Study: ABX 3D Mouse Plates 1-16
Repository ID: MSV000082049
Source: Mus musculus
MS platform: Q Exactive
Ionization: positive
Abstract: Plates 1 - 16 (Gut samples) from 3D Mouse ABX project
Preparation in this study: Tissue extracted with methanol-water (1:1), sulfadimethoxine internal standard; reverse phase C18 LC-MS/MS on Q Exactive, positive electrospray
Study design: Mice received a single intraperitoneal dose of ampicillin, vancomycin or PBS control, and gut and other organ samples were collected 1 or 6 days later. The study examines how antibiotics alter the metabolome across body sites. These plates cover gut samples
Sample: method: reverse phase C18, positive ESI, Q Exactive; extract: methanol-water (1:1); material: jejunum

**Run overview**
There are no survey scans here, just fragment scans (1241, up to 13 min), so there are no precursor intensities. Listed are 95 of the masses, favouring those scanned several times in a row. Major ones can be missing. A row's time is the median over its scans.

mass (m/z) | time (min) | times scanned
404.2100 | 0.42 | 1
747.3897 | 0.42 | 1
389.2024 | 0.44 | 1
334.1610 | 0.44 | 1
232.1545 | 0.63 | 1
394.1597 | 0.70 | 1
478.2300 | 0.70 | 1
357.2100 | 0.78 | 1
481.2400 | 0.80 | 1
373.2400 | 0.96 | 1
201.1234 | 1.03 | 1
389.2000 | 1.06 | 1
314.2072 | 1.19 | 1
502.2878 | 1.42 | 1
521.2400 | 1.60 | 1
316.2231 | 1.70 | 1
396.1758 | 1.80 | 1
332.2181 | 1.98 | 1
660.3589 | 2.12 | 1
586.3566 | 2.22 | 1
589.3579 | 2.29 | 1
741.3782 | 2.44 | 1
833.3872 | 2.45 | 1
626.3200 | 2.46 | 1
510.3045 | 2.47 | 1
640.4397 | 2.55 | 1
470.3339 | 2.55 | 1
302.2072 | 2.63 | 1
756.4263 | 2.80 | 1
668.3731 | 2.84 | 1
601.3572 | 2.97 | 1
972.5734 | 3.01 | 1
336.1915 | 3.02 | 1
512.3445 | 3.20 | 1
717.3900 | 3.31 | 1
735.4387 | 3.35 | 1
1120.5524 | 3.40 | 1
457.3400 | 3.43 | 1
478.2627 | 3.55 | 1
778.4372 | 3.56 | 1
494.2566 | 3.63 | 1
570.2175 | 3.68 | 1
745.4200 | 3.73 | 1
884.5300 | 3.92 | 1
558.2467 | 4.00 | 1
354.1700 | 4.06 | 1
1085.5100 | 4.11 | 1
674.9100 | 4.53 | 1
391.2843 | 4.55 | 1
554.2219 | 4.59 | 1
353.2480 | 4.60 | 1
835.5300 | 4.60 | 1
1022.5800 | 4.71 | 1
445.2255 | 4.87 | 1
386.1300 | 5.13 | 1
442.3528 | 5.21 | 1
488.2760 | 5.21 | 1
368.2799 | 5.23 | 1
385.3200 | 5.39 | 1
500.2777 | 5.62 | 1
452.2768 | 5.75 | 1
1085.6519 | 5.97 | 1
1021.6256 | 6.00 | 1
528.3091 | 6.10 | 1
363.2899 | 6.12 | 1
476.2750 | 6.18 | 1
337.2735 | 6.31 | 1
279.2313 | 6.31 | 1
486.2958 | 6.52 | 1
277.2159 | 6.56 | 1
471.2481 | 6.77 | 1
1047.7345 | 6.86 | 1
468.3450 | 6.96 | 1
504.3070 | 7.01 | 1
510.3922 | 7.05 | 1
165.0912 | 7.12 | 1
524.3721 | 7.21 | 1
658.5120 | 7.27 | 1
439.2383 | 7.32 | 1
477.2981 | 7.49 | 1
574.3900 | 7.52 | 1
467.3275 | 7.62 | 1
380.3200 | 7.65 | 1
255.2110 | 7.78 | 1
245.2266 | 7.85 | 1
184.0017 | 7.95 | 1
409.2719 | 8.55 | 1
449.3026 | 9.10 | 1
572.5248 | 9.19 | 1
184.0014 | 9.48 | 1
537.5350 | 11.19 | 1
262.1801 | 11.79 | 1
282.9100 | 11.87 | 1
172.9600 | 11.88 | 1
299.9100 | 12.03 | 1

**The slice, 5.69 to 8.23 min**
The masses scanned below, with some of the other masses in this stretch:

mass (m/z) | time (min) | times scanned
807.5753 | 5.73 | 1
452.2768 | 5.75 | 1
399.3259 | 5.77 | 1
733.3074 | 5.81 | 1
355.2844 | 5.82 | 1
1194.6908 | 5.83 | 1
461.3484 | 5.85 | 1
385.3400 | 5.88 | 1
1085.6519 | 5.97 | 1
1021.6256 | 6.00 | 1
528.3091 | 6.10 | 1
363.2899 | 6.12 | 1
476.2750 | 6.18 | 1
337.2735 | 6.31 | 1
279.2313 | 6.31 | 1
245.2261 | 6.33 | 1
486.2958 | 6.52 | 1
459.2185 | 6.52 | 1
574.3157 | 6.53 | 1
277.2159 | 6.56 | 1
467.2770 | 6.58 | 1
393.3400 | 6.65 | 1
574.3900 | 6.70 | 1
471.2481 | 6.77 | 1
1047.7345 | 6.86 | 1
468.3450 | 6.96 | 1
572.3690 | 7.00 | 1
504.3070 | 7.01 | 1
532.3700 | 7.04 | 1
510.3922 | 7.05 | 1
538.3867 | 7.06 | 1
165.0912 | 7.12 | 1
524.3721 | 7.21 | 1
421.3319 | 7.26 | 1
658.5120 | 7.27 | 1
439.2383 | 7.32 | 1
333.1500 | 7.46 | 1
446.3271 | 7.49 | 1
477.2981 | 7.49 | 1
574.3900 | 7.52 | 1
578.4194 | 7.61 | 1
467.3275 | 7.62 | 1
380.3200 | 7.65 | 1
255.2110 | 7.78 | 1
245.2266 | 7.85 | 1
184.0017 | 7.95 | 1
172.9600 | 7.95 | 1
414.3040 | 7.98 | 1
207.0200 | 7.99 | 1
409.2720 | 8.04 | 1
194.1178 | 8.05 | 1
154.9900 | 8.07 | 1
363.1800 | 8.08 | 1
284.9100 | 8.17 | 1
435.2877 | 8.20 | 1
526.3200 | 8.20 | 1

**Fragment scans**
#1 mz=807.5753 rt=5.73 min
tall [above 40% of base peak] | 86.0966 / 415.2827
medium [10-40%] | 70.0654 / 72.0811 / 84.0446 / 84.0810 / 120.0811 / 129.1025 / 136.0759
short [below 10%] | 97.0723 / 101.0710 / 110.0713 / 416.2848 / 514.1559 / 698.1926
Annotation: Fragments with one fitting formula: 136.0759 C8H10NO+, 120.0811 C8H10N+, 86.0966 C5H12N+, 84.0810 C5H10N+, 84.0446 C4H6NO+, 72.0811 C4H10N+, 70.0654 C4H8N+.

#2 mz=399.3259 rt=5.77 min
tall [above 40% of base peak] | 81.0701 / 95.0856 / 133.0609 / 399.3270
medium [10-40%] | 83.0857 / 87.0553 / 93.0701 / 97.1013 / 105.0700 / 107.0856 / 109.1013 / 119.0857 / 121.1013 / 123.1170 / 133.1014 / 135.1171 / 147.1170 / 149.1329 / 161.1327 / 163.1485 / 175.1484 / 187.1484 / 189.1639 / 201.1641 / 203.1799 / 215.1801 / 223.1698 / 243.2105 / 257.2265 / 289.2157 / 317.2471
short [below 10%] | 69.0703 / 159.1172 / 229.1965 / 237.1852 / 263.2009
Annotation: Ion C27H43O2+, likely [M+H-2H2O]+ of C27H46O4; structure open. Estimated probability 0.73. Class: Steroids and steroid derivatives.
Peaks:
  m/z 69.0703 C5H9+
  m/z 81.0701 C6H9+
  m/z 83.0857 C6H11+
  m/z 93.0701 C7H9+
  m/z 95.0856 C7H11+
  m/z 97.1013 C7H13+
  m/z 105.0700 C8H9+
  m/z 107.0856 C8H11+
  m/z 109.1013 C8H13+
  m/z 119.0857 C9H11+
  m/z 121.1013 C9H13+
  m/z 123.1170 C9H15+
  m/z 133.1014 C10H13+
  m/z 135.1171 C10H15+
  m/z 147.1170 C11H15+
  m/z 149.1329 C11H17+
  m/z 159.1172 C12H15+
  m/z 161.1327 C12H17+
  m/z 163.1485 C12H19+
  m/z 175.1484 C13H19+
  m/z 187.1484 C14H19+
  m/z 189.1639 C14H21+
  m/z 201.1641 C15H21+
  m/z 203.1799 C15H23+
  m/z 215.1801 C16H23+
  m/z 223.1698 C14H23O2+
  m/z 237.1852 C15H25O2+
  m/z 243.2105 C18H27+
  m/z 257.2265 C19H29+
  m/z 263.2009 C17H27O2+
  m/z 289.2157 C19H29O2+
  m/z 317.2471 C21H33O2+ (loss of C6H10)
  m/z 399.3270 precursor
Ranked candidates:
  3beta,7beta-Dihydroxy-5beta-cholestan-26-oic acid, CC(CCCC(C)C1CCC2C3C(O)CC4CC(O)CCC4(C)C3CCC12C)C(=O)O as [M+H-2H2O]+ 0.10
  3-hydroxy-5-cholestenoic acid, CC(CCCC(C)C1CCC2C3CC=C4CC(O)CCC4(C)C3CCC12C)C(=O)O as [M+H-H2O]+ 0.10
  not listed 0.80

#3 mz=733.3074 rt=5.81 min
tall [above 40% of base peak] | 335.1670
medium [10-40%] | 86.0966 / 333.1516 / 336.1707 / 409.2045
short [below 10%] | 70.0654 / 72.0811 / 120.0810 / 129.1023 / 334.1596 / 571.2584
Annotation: Precursor loses C12H20O10 to 409.2045. Fragments with one fitting formula: 120.0810 C8H10N+, 86.0966 C5H12N+, 72.0811 C4H10N+, 70.0654 C4H8N+.

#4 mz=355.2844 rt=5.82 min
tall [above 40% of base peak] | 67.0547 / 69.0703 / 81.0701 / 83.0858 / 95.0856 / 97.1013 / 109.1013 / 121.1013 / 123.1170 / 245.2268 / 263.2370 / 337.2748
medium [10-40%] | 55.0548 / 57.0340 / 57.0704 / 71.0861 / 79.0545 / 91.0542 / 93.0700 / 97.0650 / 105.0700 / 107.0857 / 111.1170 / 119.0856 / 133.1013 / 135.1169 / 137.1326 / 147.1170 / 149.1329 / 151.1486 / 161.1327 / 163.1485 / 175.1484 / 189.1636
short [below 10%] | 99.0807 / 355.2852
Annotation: Ion C21H39O4+, likely [M+H]+ of C21H38O4; structure open. Estimated probability 0.97.
Peaks:
  m/z 55.0548 C4H7+
  m/z 57.0340 C3H5O+
  m/z 57.0704 C4H9+
  m/z 67.0547 C5H7+
  m/z 69.0703 C5H9+
  m/z 71.0861 C5H11+
  m/z 79.0545 C6H7+
  m/z 81.0701 C6H9+
  m/z 83.0858 C6H11+
  m/z 91.0542 C7H7+
  m/z 93.0700 C7H9+
  m/z 95.0856 C7H11+
  m/z 97.0650 C6H9O+
  m/z 97.1013 C7H13+
  m/z 99.0807 C6H11O+
  m/z 105.0700 C8H9+
  m/z 107.0857 C8H11+
  m/z 109.1013 C8H13+
  m/z 111.1170 C8H15+
  m/z 119.0856 C9H11+
  m/z 121.1013 C9H13+
  m/z 123.1170 C9H15+
  m/z 133.1013 C10H13+
  m/z 135.1169 C10H15+
  m/z 137.1326 C10H17+
  m/z 147.1170 C11H15+
  m/z 149.1329 C11H17+
  m/z 151.1486 C11H19+
  m/z 161.1327 C12H17+
  m/z 163.1485 C12H19+
  m/z 175.1484 C13H19+
  m/z 189.1636 C14H21+
  m/z 245.2268 C18H29+
  m/z 263.2370 C18H31O+ (loss of C3H8O3)
  m/z 337.2748 C21H37O3+ (loss of H2O)
  m/z 355.2852 precursor

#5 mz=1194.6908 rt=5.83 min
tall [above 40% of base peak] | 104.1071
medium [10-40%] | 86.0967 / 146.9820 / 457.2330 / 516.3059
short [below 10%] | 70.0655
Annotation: Fragments with one fitting formula: 104.1071 C5H14NO+, 86.0967 C5H12N+.

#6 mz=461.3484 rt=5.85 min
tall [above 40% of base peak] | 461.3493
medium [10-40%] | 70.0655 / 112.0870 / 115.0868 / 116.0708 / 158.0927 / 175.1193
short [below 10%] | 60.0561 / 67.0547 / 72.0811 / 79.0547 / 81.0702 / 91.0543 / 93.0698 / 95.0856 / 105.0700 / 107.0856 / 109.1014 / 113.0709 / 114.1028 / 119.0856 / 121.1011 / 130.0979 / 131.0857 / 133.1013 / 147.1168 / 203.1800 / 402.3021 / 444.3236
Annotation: Likely the lipid FA 20:4 amide of arginine (C26H44N4O3, [M+H]+). Estimated probability 0.79.
Peaks:
  m/z 67.0547 C5H7+
  m/z 70.0655 C4H8N+
  m/z 72.0811 C4H10N+
  m/z 79.0547 C6H7+
  m/z 81.0702 C6H9+
  m/z 91.0543 C7H7+
  m/z 93.0698 C7H9+
  m/z 95.0856 C7H11+
  m/z 105.0700 C8H9+
  m/z 107.0856 C8H11+
  m/z 112.0870 C5H10N3+
  m/z 113.0709 C5H9N2O+
  m/z 114.1028 C5H12N3+
  m/z 115.0868 C5H11N2O+
  m/z 116.0708 C5H10NO2+
  m/z 119.0856 C9H11+
  m/z 121.1011 C9H13+
  m/z 130.0979 C5H12N3O+
  m/z 131.0857 C10H11+
  m/z 133.1013 C10H13+
  m/z 147.1168 C11H15+
  m/z 158.0927 C6H12N3O2+
  m/z 175.1193 C6H15N4O2+
  m/z 203.1800 C15H23+
  m/z 402.3021 C25H40NO3+ (loss of CH5N3)
  m/z 444.3236 C26H42N3O3+ (loss of NH3)
  m/z 461.3493 precursor

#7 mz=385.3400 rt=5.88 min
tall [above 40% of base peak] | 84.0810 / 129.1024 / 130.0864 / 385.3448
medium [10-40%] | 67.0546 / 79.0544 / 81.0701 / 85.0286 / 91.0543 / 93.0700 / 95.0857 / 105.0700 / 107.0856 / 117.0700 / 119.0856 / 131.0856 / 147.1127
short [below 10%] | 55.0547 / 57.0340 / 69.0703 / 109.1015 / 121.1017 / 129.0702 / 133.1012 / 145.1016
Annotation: Ion formula probably C22H45N2O3+. Estimated probability 0.77.
Peaks:
  m/z 55.0547 C4H7+
  m/z 67.0546 C5H7+
  m/z 69.0703 C5H9+
  m/z 79.0544 C6H7+
  m/z 81.0701 C6H9+
  m/z 84.0810 C5H10N+
  m/z 85.0286 C4H5O2+
  m/z 91.0543 C7H7+
  m/z 93.0700 C7H9+
  m/z 95.0857 C7H11+
  m/z 105.0700 C8H9+
  m/z 107.0856 C8H11+
  m/z 117.0700 C9H9+
  m/z 119.0856 C9H11+
  m/z 121.1017 C9H13+
  m/z 130.0864 C6H12NO2+
  m/z 131.0856 C10H11+
  m/z 133.1012 C10H13+
  m/z 145.1016 C11H13+
  m/z 147.1127 C6H15N2O2+
  m/z 385.3448 precursor
Ranked candidates for C22H44N2O3 [M+H]+:
  2-amino-6-(hexadecanoylamino)hexanoic acid, CCCCCCCCCCCCCCCC(=O)NCCCCC(N)C(=O)O 0.06
  Lys-C16:0, CCCCCCCCCCCCCCCC(=O)NC(CCCCN)C(=O)O 0.05
  not listed 0.89

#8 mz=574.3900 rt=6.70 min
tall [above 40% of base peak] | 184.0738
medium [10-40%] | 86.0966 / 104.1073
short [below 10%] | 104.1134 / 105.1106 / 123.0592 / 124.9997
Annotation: The ion is C30H57NO7P+. Estimated probability 0.98. Class: Glycerophospholipids.
Peaks:
  m/z 86.0966 C5H12N+
  m/z 104.1073 C5H14NO+
  m/z 124.9997 C2H6O4P+
  m/z 184.0738 C5H15NO4P+

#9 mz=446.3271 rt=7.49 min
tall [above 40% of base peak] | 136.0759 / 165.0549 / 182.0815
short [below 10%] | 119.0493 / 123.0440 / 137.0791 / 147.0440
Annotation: The ion is C27H44NO4+. Estimated probability 1.00. Class: Carboxylic acids and derivatives.
Peaks:
  m/z 119.0493 C8H7O+
  m/z 123.0440 C7H7O2+
  m/z 136.0759 C8H10NO+
  m/z 147.0440 C9H7O2+
  m/z 165.0549 C9H9O3+
  m/z 182.0815 C9H12NO3+

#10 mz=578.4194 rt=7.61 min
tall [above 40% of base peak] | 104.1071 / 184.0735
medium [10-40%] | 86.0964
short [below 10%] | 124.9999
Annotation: Lipid LPC 22:1 (C30H60NO7P, [M+H]+); chains and positions are not fixed. Estimated probability 0.95.
Peaks:
  m/z 86.0964 C5H12N+
  m/z 104.1071 C5H14NO+
  m/z 124.9999 C2H6O4P+
  m/z 184.0735 C5H15NO4P+

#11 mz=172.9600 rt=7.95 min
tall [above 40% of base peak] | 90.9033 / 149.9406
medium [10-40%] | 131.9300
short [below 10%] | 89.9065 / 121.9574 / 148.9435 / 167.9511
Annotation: Likely inorganic or metal-containing ion. Estimated probability 0.80.

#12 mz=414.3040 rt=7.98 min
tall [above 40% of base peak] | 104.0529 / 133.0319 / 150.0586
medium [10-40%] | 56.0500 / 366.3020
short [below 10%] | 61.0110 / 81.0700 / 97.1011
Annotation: Likely the lipid FA 18:1 amide of methionine (C23H43NO3S, [M+H]+). Estimated probability 0.79.
Peaks:
  m/z 56.0500 C3H6N+
  m/z 104.0529 C4H10NS+
  m/z 133.0319 C5H9O2S+
  m/z 150.0586 C5H12NO2S+
  m/z 366.3020 C22H40NO3+ (loss of CH4S)

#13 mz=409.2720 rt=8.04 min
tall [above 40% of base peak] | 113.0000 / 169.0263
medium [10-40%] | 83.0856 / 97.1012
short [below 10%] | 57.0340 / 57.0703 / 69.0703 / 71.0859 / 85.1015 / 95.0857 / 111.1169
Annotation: Ion C20H42O6P+, likely [M+H]+ of C20H41O6P; structure open. Estimated probability 0.90.
Peaks:
  m/z 57.0340 C3H5O+
  m/z 57.0703 C4H9+
  m/z 69.0703 C5H9+
  m/z 83.0856 C6H11+
  m/z 85.1015 C6H13+
  m/z 95.0857 C7H11+
  m/z 97.1012 C7H13+
  m/z 111.1169 C8H15+
  m/z 113.0000 CH6O4P+
  m/z 169.0263 C4H10O5P+
Ranked candidates for C20H41O6P [M+H]+:
  CCCCCCCCCCCCCCCC1OCC(COP(=O)(O)OC)O1 (in silico) 0.19
  not listed 0.81

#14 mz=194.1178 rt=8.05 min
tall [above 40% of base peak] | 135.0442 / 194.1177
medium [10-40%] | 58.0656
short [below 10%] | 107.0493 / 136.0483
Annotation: [M]+ of C11H16NO2; best candidate, uncertain: (4-carboxyphenyl)methyl-trimethylazanium, C[N+](C)(C)Cc1ccc(C(=O)O)cc1. Estimated probability 0.57.
Peaks:
  m/z 58.0656 C3H8N+
  m/z 135.0442 C8H7O2+ (loss of C3H9N)
  m/z 194.1177 precursor
Ranked candidates for C11H16NO2 [M]+:
  (4-carboxyphenyl)methyl-trimethylazanium, C[N+](C)(C)Cc1ccc(C(=O)O)cc1 0.57
  (3-carboxyphenyl)methyl-trimethylazanium, C[N+](C)(C)Cc1cccc(C(=O)O)c1 0.06
  not listed 0.37

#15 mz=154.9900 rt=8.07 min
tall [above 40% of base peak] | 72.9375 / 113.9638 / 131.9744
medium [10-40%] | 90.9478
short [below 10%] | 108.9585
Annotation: Likely inorganic or metal-containing ion. Estimated probability 0.80.

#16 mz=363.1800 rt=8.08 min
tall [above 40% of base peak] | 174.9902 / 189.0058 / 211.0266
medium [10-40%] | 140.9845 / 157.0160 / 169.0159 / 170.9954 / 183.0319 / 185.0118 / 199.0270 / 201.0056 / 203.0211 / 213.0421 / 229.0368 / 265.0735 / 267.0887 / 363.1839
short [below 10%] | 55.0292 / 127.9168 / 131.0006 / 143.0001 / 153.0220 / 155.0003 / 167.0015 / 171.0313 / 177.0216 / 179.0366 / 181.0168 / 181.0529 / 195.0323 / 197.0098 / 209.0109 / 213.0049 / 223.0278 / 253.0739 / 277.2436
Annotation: Likely metal adduct ion. Estimated probability 0.86.

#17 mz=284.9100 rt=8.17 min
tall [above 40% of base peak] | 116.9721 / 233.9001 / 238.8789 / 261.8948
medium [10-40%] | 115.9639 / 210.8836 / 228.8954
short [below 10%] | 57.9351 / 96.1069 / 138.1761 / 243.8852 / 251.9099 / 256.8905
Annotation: Likely inorganic or metal-containing ion. Estimated probability 0.80.

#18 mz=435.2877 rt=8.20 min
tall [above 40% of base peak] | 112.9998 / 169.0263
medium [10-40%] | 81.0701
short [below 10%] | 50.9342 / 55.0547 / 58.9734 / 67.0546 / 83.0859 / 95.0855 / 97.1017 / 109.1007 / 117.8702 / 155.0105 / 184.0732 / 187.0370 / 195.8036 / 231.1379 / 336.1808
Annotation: Ion C22H44O6P+, likely [M+H]+ of C22H43O6P; structure open. Estimated probability 0.96.
Peaks:
  m/z 81.0701 C6H9+
  m/z 83.0859 C6H11+
  m/z 95.0855 C7H11+
  m/z 97.1017 C7H13+
  m/z 109.1007 C8H13+
  m/z 112.9998 CH6O4P+
  m/z 155.0105 C3H8O5P+
  m/z 169.0263 C4H10O5P+
  m/z 187.0370 C4H12O6P+
  m/z 231.1379 C15H19O2+
Ranked candidates for C22H43O6P [M+H]+:
  CCCCCCCCC=CCCCCCCC=COCC(O)COP(=O)(O)OC (in silico) 0.15
  not listed 0.85

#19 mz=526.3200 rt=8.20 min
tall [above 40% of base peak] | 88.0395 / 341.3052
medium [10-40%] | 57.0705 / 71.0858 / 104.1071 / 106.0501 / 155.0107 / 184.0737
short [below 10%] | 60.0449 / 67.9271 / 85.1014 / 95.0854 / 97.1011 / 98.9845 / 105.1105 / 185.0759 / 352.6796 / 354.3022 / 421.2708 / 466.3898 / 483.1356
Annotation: Fragments with one fitting formula: 106.0501 C3H8NO3+, 104.1071 C5H14NO+, 97.1011 C7H13+, 95.0854 C7H11+, 88.0395 C3H6NO2+, 85.1014 C6H13+, 71.0858 C5H11+, 60.0449 C2H6NO+, 57.0705 C4H9+.

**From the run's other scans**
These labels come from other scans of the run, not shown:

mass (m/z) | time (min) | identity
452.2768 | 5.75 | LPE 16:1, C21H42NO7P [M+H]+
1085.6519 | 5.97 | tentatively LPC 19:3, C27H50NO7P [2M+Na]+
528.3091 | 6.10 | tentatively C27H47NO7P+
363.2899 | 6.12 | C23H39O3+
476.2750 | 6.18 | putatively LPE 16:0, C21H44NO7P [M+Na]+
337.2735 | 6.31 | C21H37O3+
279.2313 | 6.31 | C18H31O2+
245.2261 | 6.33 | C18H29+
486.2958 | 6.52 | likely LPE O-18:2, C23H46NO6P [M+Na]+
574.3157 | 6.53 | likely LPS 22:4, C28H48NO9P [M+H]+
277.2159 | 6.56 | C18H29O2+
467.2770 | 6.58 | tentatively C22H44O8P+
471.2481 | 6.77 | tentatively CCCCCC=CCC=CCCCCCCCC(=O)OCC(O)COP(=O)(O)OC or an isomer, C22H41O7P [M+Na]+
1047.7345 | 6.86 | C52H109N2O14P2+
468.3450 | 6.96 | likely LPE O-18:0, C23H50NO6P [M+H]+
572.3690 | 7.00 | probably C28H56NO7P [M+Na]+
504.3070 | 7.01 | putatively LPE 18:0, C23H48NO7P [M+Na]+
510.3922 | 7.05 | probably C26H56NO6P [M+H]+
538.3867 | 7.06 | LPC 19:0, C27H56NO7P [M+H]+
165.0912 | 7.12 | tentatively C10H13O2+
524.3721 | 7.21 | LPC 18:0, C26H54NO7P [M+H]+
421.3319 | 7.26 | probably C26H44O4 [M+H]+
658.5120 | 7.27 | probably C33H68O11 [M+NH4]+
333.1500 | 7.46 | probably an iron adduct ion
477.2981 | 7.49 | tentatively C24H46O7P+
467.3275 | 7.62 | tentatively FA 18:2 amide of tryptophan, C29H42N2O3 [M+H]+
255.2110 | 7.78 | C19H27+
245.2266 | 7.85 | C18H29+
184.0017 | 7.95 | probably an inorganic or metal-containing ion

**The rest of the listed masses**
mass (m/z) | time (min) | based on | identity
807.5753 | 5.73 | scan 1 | no label
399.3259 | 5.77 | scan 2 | probably C27H46O4 [M+H-2H2O]+
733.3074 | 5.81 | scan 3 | no label
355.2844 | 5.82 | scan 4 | probably C21H38O4 [M+H]+
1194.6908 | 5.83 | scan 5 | no label
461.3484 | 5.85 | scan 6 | likely FA 20:4 amide of arginine, C26H44N4O3 [M+H]+
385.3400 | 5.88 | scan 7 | tentatively C22H45N2O3+
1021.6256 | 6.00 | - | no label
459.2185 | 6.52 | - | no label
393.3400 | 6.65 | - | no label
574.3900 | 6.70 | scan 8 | C30H57NO7P+
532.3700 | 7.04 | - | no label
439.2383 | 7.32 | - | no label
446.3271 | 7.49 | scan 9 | C27H44NO4+
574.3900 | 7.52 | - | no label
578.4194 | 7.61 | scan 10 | LPC 22:1, C30H60NO7P [M+H]+
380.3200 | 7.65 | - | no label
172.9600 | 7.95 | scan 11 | probably an inorganic or metal-containing ion
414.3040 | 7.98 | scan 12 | likely FA 18:1 amide of methionine, C23H43NO3S [M+H]+
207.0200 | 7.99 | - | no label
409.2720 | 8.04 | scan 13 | probably C20H41O6P [M+H]+
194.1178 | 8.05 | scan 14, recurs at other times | tentatively (4-carboxyphenyl)methyl-trimethylazanium, C11H16NO2 [M]+, usually a lab contaminant (perhaps background, or a peak's tail)
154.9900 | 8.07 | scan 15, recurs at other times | probably an inorganic or metal-containing ion (perhaps background, or a peak's tail)
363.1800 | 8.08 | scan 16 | probably a metal adduct ion
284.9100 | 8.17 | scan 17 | probably an inorganic or metal-containing ion
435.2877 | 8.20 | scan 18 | probably C22H43O6P [M+H]+
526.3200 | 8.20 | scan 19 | no label